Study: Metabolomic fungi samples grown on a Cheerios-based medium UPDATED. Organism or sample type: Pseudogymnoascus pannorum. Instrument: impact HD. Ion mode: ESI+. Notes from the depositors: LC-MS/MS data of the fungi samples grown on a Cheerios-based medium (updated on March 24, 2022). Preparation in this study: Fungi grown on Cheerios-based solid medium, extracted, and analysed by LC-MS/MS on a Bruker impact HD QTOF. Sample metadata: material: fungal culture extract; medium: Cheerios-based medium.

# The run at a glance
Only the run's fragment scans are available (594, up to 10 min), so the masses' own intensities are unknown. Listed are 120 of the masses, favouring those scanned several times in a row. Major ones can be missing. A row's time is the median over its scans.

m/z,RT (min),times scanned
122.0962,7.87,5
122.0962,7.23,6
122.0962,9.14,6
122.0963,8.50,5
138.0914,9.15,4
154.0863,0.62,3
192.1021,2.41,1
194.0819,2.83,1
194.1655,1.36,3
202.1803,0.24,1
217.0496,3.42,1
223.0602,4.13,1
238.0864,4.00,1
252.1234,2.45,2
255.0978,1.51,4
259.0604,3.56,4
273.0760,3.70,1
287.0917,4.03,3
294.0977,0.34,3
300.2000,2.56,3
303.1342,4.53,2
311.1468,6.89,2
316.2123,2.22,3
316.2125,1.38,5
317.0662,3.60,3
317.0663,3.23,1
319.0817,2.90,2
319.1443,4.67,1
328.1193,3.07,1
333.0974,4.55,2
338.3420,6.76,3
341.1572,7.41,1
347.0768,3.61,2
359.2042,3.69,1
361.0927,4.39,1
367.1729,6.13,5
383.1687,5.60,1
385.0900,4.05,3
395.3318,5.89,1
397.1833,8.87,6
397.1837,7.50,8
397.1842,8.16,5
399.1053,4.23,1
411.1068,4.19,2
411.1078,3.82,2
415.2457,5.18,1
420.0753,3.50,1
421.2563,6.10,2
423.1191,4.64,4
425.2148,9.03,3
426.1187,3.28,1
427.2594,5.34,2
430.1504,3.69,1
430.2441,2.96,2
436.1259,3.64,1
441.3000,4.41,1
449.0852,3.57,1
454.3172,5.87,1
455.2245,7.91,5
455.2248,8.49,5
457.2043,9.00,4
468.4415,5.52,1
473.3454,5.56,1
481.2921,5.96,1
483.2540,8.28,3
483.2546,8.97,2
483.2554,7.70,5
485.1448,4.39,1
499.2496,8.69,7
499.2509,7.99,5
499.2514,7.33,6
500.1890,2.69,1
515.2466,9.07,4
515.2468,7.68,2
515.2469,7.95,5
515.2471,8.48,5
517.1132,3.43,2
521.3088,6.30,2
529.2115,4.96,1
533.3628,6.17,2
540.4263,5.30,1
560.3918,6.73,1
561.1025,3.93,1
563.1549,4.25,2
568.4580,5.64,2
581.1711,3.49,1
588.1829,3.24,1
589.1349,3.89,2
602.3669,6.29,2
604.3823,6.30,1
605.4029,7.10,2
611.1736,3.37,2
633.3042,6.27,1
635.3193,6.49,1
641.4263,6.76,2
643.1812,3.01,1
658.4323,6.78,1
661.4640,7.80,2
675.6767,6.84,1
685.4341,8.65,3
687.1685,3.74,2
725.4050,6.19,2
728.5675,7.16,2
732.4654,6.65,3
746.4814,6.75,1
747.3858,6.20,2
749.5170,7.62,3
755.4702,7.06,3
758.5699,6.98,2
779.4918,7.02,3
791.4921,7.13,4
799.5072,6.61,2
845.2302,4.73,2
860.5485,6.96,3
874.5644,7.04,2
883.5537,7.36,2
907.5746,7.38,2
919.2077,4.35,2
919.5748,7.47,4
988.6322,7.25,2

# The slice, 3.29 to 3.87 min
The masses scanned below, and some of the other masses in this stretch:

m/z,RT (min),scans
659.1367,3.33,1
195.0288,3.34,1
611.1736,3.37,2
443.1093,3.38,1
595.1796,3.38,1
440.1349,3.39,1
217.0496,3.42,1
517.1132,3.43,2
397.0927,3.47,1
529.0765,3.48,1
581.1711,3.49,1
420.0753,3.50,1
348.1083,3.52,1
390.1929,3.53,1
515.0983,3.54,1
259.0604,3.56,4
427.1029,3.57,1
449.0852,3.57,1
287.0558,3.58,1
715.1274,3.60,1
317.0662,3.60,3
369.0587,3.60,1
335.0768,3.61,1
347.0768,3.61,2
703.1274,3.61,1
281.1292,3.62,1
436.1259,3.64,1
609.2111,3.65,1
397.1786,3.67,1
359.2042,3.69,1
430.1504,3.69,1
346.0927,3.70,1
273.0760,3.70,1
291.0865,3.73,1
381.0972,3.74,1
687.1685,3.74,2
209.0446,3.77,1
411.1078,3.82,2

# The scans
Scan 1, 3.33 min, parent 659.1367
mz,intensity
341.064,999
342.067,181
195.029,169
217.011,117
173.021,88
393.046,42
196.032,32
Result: Best ion formula, uncertain: C32H28NaO14+.
Peak assignments: m/z 173.021 C8H6NaO3+ | m/z 195.029 C9H7O5+ | m/z 217.011 C9H6NaO5+ | m/z 393.046 C17H13O11+

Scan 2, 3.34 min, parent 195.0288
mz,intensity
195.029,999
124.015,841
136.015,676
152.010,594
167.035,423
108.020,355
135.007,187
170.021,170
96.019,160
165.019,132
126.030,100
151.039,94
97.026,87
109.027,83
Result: Ion formula C9H7O5+; adduct and structure open.
Peak assignments: m/z 108.020 C6H4O2+• | m/z 124.015 C6H4O3+• | m/z 126.030 C6H6O3+• | m/z 136.015 C7H4O3+• | m/z 151.039 C8H7O3+ (loss of CO2) | m/z 152.010 C7H4O4+• | m/z 165.019 C8H5O4+ (loss of CH2O) | m/z 167.035 C8H7O4+ (loss of CO) | m/z 170.021 C7H6O5+• | m/z 195.029 C9H7O5+ (precursor)

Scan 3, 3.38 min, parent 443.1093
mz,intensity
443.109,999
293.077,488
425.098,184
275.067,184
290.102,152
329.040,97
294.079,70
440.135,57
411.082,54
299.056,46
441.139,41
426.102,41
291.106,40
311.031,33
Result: Losses from the precursor: H2O to 425.098, CH4O to 411.082. Ranked ion formulas (unconfirmed): C21H19N2O9+ 0.52. If C21H19N2O9+: assigned ions: 425.098 C21H17N2O8+, 411.082 C20H15N2O8+, 329.040 C15H9N2O7+, 299.056 C16H11O6+, 293.077 C13H13N2O6+, 290.102 C15H16NO5+, 275.067 C13H11N2O5+.

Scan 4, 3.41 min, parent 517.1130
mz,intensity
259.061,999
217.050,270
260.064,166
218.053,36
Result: Best ion formula, uncertain: C28H21O10+.
Peak assignments: m/z 217.050 C12H9O4+ | m/z 259.061 C14H11O5+

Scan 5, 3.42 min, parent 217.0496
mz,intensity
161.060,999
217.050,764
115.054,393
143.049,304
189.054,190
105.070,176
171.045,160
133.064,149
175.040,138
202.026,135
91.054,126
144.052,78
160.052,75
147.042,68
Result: Ion formula C12H9O4+; adduct and structure open.
Peak assignments: m/z 115.054 C9H7+ | m/z 133.064 C9H9O+ (loss of C3O3) | m/z 143.049 C10H7O+ (loss of C2H2O3) | m/z 161.060 C10H9O2+ (loss of C2O2) | m/z 171.045 C11H7O2+ (loss of CH2O2) | m/z 189.054 C11H9O3+ (loss of CO) | m/z 202.026 C11H6O4+• | m/z 217.050 C12H9O4+ (precursor)

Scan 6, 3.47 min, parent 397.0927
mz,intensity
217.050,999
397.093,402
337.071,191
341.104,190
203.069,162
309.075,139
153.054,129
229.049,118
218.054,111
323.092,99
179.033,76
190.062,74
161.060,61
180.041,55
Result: Likely formula C21H16O8 ([M+H]+, ion C21H17O8+).
Peak assignments: m/z 153.054 C8H9O3+ | m/z 161.060 C10H9O2+ | m/z 179.033 C9H7O4+ | m/z 203.069 C12H11O3+ | m/z 217.050 C12H9O4+ | m/z 229.049 C13H9O4+ | m/z 309.075 C18H13O5+ (loss of C3H4O3) | m/z 323.092 C19H15O5+ (loss of C2H2O3) | m/z 337.071 C19H13O6+ (loss of C2H4O2) | m/z 397.093 C21H17O8+ (precursor)

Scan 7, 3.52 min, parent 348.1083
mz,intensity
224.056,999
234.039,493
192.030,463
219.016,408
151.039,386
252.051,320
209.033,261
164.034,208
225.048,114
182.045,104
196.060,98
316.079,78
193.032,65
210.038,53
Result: Likely formula C17H17NO7 ([M+H]+, ion C17H18NO7+).
Peak assignments: m/z 151.039 C8H7O3+ | m/z 164.034 C8H6NO3+ | m/z 182.045 C8H8NO4+ | m/z 192.030 C9H6NO4+ | m/z 196.060 C9H10NO4+ | m/z 209.033 C9H7NO5+• | m/z 224.056 C10H10NO5+ | m/z 234.039 C11H8NO5+ | m/z 252.051 C11H10NO6+ (loss of C6H8O) | m/z 316.079 C16H14NO6+ (loss of CH4O)

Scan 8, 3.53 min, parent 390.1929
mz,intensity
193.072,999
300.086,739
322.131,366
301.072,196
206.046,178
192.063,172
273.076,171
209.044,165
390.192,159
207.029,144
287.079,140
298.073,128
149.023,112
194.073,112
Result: [M+H]+ of C22H23N5O2, probably Roquefortine C, C=CC(C)(C)C12CC3C(O)=NC(=Cc4cnc[nH]4)C(=O)N3C1Nc1ccccc12.
Structure candidates for C22H23N5O2 [M+H]+, most likely first: Roquefortine C, C=CC(C)(C)C12CC3C(O)=NC(=Cc4cnc[nH]4)C(=O)N3C1Nc1ccccc12 0.82 | not listed 0.18
Peak assignments: m/z 192.063 C8H8N4O2+• | m/z 193.072 C8H9N4O2+ | m/z 273.076 C16H9N4O+ | m/z 322.131 C17H16N5O2+ (*C12CC3C(O)=NC(=Cc4cnc[nH]4)C(=O)N3C1Nc1ccccc12) | m/z 390.192 C22H24N5O2+ (precursor)

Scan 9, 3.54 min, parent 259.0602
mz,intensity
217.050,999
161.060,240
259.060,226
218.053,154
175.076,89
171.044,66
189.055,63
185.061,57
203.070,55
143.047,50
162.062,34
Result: Likely formula C14H10O5 ([M+H]+, ion C14H11O5+).
Peak assignments: m/z 161.060 C10H9O2+ (loss of C4H2O3) | m/z 171.044 C11H7O2+ (loss of C3H4O3) | m/z 175.076 C11H11O2+ (loss of C3O3) | m/z 189.055 C11H9O3+ (loss of C3H2O2) | m/z 203.070 C12H11O3+ (loss of C2O2) | m/z 217.050 C12H9O4+ (loss of C2H2O) | m/z 259.060 C14H11O5+ (precursor)

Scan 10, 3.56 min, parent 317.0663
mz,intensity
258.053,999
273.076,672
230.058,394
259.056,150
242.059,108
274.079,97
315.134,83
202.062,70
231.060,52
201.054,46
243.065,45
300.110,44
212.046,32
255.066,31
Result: Ion formula C16H13O7+; adduct and structure open.
Peak assignments: m/z 201.054 C12H9O3+ | m/z 230.058 C13H10O4+• | m/z 242.059 C14H10O4+• | m/z 243.065 C14H11O4+ (loss of C2H2O3) | m/z 258.053 C14H10O5+• | m/z 273.076 C15H13O5+ (loss of CO2)

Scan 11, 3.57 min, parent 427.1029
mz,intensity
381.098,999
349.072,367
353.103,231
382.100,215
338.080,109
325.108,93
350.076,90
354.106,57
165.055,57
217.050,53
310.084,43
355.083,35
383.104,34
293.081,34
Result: Likely formula C22H18O9 ([M+H]+, ion C22H19O9+).
Peak assignments: m/z 165.055 C9H9O3+ | m/z 217.050 C12H9O4+ | m/z 325.108 C19H17O5+ | m/z 338.080 C19H14O6+• | m/z 349.072 C20H13O6+ (loss of C2H6O3) | m/z 353.103 C20H17O6+ (loss of C2H2O3) | m/z 381.098 C21H17O7+ (loss of CH2O2)

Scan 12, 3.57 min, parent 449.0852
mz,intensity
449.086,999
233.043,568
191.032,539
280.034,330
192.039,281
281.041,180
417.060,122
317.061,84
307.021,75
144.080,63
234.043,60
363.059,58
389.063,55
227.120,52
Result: Elutes with scan 11, and together they fit one molecule, C22H18O9, as [M+H]+ there and [M+Na]+ here. That would make the ion C22H18NaO9+.
Peak assignments: m/z 191.032 C8H8NaO4+ | m/z 192.039 C8H9NaO4+• | m/z 281.041 C14H10NaO5+ | m/z 317.061 C14H14NaO7+ | m/z 389.063 C20H14NaO7+ (loss of C2H4O2) | m/z 449.086 C22H18NaO9+ (precursor)

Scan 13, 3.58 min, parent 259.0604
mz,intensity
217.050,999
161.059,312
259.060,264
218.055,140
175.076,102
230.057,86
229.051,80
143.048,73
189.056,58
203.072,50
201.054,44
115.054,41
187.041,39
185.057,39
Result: Likely formula C14H10O5 ([M+H]+, ion C14H11O5+).
Peak assignments: m/z 115.054 C9H7+ | m/z 143.048 C10H7O+ | m/z 161.059 C10H9O2+ (loss of C4H2O3) | m/z 175.076 C11H11O2+ (loss of C3O3) | m/z 201.054 C12H9O3+ (loss of C2H2O2) | m/z 217.050 C12H9O4+ (loss of C2H2O) | m/z 229.051 C13H9O4+ (loss of CH2O) | m/z 259.060 C14H11O5+ (precursor)

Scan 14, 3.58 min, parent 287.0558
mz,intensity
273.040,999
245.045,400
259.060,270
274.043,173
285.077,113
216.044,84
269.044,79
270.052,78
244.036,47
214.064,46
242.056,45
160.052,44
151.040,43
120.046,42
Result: Ion formula C15H11O6+; adduct and structure open.
Peak assignments: m/z 245.045 C13H9O5+ (loss of C2H2O) | m/z 259.060 C14H11O5+ (loss of CO) | m/z 269.044 C15H9O5+ (loss of H2O) | m/z 273.040 C14H9O6+ (loss of CH2)

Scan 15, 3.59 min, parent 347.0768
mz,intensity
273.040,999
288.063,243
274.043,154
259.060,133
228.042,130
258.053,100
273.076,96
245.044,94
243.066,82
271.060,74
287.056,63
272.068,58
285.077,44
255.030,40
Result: Likely formula C17H14O8 ([M+H]+, ion C17H15O8+).
Structure candidates for C17H14O8 [M+H]+, most likely first: COC(=O)C1=CC(=O)C=C(OC)C12OC(=O)c1c(O)cc(C)cc1O2 0.14 | not listed 0.86
Peak assignments: m/z 228.042 C13H8O4+• | m/z 243.066 C14H11O4+ | m/z 245.044 C13H9O5+ | m/z 259.060 C14H11O5+ (loss of C3H4O3) | m/z 271.060 C15H11O5+ (loss of C2H4O3) | m/z 273.040 C14H9O6+ (loss of C3H6O2) | m/z 273.076 C15H13O5+ (loss of C2H2O3) | m/z 285.077 C16H13O5+ (loss of CH2O3) | m/z 287.056 C15H11O6+ (loss of C2H4O2) | m/z 288.063 C15H12O6+•

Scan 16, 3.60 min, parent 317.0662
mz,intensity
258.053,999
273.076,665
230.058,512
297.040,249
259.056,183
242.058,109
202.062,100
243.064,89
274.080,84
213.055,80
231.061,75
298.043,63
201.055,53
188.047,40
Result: Ion formula C16H13O7+; adduct and structure open.
Peak assignments: m/z 201.055 C12H9O3+ | m/z 202.062 C12H10O3+• | m/z 213.055 C13H9O3+ | m/z 230.058 C13H10O4+• | m/z 242.058 C14H10O4+• | m/z 243.064 C14H11O4+ (loss of C2H2O3) | m/z 258.053 C14H10O5+• | m/z 273.076 C15H13O5+ (loss of CO2)

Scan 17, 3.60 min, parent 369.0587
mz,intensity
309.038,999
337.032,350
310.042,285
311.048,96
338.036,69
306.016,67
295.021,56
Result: Comes out with scan 15, and together they fit one molecule, C17H14O8, as [M+H]+ there and [M+Na]+ here. That would make the ion C17H14NaO8+.
Structure candidates for C17H14O8 [M+Na]+, most likely first: COC(=O)c1cc(O)c2c(c1OC(C)=O)C(=O)C1=C(CC(C)O1)C2=O 0.09 | COC(=O)C1(c2c(OC)oc3cccc(O)c3c2=O)OC=C(C)C1=O 0.07 | Brocaenol B, COC(=O)C12Oc3cccc(O)c3C(=O)C1=C(OC)OC=C(C)C2=O 0.05 | not listed 0.79
Peak assignments: m/z 337.032 C16H10NaO7+ (loss of CH4O)

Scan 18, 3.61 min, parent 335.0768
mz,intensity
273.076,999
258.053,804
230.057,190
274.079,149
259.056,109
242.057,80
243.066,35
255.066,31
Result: Tentatively COc1cc(O)cc(C(=O)O)c1Oc1cc(C)cc(O)c1C(=O)O or a related isomer (C16H14O8, [M+H]+).
Structure candidates for C16H14O8 [M+H]+, most likely first: COc1cc(O)cc(C(=O)O)c1Oc1cc(C)cc(O)c1C(=O)O 0.24 | Barceloneic acid B, COc1cc(O)c(Oc2cc(C)cc(O)c2C(=O)O)c(C(=O)O)c1 0.10 | not listed 0.66
Peak assignments: m/z 230.057 C13H10O4+• | m/z 258.053 C14H10O5+• | m/z 273.076 C15H13O5+ (loss of CH2O3)

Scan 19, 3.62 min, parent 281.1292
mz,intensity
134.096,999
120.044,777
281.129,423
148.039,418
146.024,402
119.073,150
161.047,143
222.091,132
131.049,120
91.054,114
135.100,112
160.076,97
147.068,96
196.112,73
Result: [M+H]+ of cyclopeptine (C17H16N2O2); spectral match. CN1C(=O)c2ccccc2NC(=O)C1Cc1ccccc1.
Peak assignments: m/z 91.054 C7H7+ benzyl/tropylium | m/z 119.073 C8H9N+• | m/z 120.044 C7H6NO+ | m/z 131.049 C9H7O+ | m/z 134.096 C9H12N+ | m/z 148.039 C8H6NO2+ | m/z 160.076 C10H10NO+ | m/z 161.047 C9H7NO2+• | m/z 196.112 C14H14N+ (loss of C3H3NO2) | m/z 222.091 C15H12NO+ (loss of C2H5NO) | m/z 281.129 C17H17N2O2+ (precursor)

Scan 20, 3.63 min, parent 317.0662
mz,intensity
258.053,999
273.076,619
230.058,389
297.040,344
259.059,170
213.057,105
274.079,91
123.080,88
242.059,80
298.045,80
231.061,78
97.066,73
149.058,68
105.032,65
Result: Elutes with scan 18, and the two masses fit one molecule, C16H14O8, as [M+H]+ there and [M+H-H2O]+ here. So this ion is probably C16H13O7+.
Peak assignments: m/z 105.032 C7H5O+ | m/z 149.058 C9H9O2+ | m/z 230.058 C13H10O4+• | m/z 258.053 C14H10O5+• | m/z 273.076 C15H13O5+ (loss of CO2)

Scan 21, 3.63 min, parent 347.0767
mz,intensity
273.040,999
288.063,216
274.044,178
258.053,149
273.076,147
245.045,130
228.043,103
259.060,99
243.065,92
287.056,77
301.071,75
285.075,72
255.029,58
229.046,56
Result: Likely formula C17H14O8 ([M+H]+, ion C17H15O8+).
Structure candidates for C17H14O8 [M+H]+, most likely first: COC(=O)C1=CC(=O)C=C(OC)C12OC(=O)c1c(O)cc(C)cc1O2 0.14 | not listed 0.86
Peak assignments: m/z 243.065 C14H11O4+ | m/z 245.045 C13H9O5+ | m/z 258.053 C14H10O5+• | m/z 259.060 C14H11O5+ (loss of C3H4O3) | m/z 273.040 C14H9O6+ (loss of C3H6O2) | m/z 273.076 C15H13O5+ (loss of C2H2O3) | m/z 285.075 C16H13O5+ (loss of CH2O3) | m/z 287.056 C15H11O6+ (loss of C2H4O2) | m/z 288.063 C15H12O6+• | m/z 301.071 C16H13O6+ (loss of CH2O2)

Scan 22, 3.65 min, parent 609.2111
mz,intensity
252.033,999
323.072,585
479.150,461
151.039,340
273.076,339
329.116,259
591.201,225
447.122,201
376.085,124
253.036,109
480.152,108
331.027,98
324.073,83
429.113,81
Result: Losses from the precursor: H2O to 591.201. Ranked ion formulas (unconfirmed): C24H37N2O16+ 0.26; C22H38N2NaO16+ 0.12.

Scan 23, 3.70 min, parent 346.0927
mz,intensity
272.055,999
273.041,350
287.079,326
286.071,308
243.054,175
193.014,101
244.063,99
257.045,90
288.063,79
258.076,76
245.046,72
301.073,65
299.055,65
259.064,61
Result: Ion formula C17H16NO7+; adduct and structure open.
Peak assignments: m/z 193.014 C9H5O5+ | m/z 257.045 C14H9O5+ (loss of C3H7NO2) | m/z 258.076 C14H12NO4+ (loss of C3H4O3) | m/z 272.055 C14H10NO5+ (loss of C3H6O2) | m/z 286.071 C15H12NO5+ (loss of C2H4O2) | m/z 287.079 C15H13NO5+• | m/z 299.055 C16H11O6+ (loss of CH5NO)

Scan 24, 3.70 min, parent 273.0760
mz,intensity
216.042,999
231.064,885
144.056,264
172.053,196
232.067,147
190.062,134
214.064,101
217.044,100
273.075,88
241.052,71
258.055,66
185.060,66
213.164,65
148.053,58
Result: Ion formula C15H13O5+; adduct and structure open.
Peak assignments: m/z 144.056 C10H8O+• | m/z 172.053 C11H8O2+• | m/z 185.060 C12H9O2+ (loss of C3H4O3) | m/z 190.062 C11H10O3+• | m/z 216.042 C12H8O4+• | m/z 231.064 C13H11O4+ (loss of C2H2O) | m/z 273.075 C15H13O5+ (precursor)

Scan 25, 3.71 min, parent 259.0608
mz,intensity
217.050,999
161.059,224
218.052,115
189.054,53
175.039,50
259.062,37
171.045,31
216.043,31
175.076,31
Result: Likely formula C14H10O5 ([M+H]+, ion C14H11O5+).
Peak assignments: m/z 161.059 C10H9O2+ (loss of C4H2O3) | m/z 175.039 C10H7O3+ (loss of C4H4O2) | m/z 189.054 C11H9O3+ (loss of C3H2O2) | m/z 217.050 C12H9O4+ (loss of C2H2O) | m/z 259.062 C14H11O5+ (precursor)

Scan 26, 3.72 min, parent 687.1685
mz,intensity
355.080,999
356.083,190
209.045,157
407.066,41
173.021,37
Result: Ion formula C34H32NaO14+; adduct and structure open.
Peak assignments: m/z 209.045 C10H9O5+

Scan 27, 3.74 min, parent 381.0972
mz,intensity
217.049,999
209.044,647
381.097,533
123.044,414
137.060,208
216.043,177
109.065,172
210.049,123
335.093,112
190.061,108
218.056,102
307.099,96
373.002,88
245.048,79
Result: Likely formula C21H16O7 ([M+H]+, ion C21H17O7+).
Peak assignments: m/z 109.065 C7H9O+ | m/z 190.061 C11H10O3+• | m/z 209.044 C10H9O5+ | m/z 216.043 C12H8O4+• | m/z 217.049 C12H9O4+ | m/z 335.093 C20H15O5+ (loss of CH2O2) | m/z 381.097 C21H17O7+ (precursor)

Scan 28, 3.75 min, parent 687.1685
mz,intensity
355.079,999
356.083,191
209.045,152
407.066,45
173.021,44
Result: Ion formula C34H32NaO14+; adduct and structure open.
Peak assignments: m/z 173.021 C8H6NaO3+ | m/z 209.045 C10H9O5+

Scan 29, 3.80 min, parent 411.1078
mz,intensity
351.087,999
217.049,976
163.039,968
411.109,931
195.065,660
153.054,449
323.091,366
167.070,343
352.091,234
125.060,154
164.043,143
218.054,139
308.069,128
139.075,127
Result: Ion formula C22H19O8+; adduct and structure open.
Peak assignments: m/z 125.060 C7H9O2+ | m/z 139.075 C8H11O2+ | m/z 153.054 C8H9O3+ | m/z 163.039 C9H7O3+ | m/z 167.070 C9H11O3+ | m/z 195.065 C10H11O4+ | m/z 217.049 C12H9O4+ | m/z 308.069 C18H12O5+• | m/z 323.091 C19H15O5+ (loss of C3H4O3) | m/z 351.087 C20H15O6+ (loss of C2H4O2) | m/z 411.109 C22H19O8+ (precursor)

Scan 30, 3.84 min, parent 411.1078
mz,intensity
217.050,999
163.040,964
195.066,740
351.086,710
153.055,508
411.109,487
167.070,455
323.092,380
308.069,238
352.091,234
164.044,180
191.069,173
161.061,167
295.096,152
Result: Ion formula C22H19O8+; adduct and structure open.
Peak assignments: m/z 153.055 C8H9O3+ | m/z 167.070 C9H11O3+ | m/z 191.069 C11H11O3+ | m/z 195.066 C10H11O4+ | m/z 217.050 C12H9O4+ | m/z 295.096 C18H15O4+ | m/z 308.069 C18H12O5+• | m/z 323.092 C19H15O5+ (loss of C3H4O3) | m/z 351.086 C20H15O6+ (loss of C2H4O2) | m/z 411.109 C22H19O8+ (precursor)

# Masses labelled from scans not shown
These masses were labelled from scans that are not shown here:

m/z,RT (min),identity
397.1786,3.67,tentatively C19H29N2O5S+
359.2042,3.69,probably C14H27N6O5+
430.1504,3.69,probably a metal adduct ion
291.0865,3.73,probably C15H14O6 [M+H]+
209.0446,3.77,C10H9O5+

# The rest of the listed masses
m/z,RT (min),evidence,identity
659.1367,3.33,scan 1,tentatively C32H28NaO14+
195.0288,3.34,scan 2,C9H7O5+
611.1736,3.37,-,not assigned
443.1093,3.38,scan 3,not assigned
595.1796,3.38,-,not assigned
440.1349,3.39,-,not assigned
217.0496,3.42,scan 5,C12H9O4+
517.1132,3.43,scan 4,tentatively C28H21O10+
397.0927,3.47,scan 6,probably C21H16O8 [M+H]+
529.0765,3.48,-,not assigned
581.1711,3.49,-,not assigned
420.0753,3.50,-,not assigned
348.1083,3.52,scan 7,probably C17H17NO7 [M+H]+
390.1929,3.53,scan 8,"likely Roquefortine C, C22H23N5O2 [M+H]+"
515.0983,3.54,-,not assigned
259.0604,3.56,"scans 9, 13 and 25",probably C14H10O5 [M+H]+
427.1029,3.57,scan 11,probably C22H18O9 [M+H]+
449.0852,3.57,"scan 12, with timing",probably [M+Na]+ of the molecule that gives 427.1029 (C22H18O9)
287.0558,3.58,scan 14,C15H11O6+
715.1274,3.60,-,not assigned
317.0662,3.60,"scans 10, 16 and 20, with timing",probably [M+H-H2O]+ of the molecule that gives 335.0768 (tentatively COc1cc(O)cc(C(=O)O)c1Oc1cc(C)cc(O)c1C(=O)O or an isomer)
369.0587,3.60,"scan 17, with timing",probably [M+Na]+ of the molecule that gives 347.0768 (C17H14O8)
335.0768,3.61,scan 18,"tentatively COc1cc(O)cc(C(=O)O)c1Oc1cc(C)cc(O)c1C(=O)O or an isomer, C16H14O8 [M+H]+"
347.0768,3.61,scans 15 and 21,probably C17H14O8 [M+H]+
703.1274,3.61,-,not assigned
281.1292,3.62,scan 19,"putatively cyclopeptine, C17H16N2O2 [M+H]+"
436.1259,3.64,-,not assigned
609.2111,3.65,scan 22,not assigned
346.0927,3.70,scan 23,C17H16NO7+
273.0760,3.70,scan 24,C15H13O5+
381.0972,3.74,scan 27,probably C21H16O7 [M+H]+
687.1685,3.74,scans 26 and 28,C34H32NaO14+
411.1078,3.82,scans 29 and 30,C22H19O8+

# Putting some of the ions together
- At 3.57 min, 2 masses probably come from one molecule, C22H18O9: 427.1029 [M+H]+ and 449.0852 [M+Na]+.
- At 3.61 min, 2 masses probably come from one molecule, tentatively COc1cc(O)cc(C(=O)O)c1Oc1cc(C)cc(O)c1C(=O)O or an isomer (C16H14O8): 335.0768 [M+H]+ and 317.0662 [M+H-H2O]+.
- At 3.61 min, 2 masses probably come from one molecule, C17H14O8: 347.0768 [M+H]+ and 369.0587 [M+Na]+.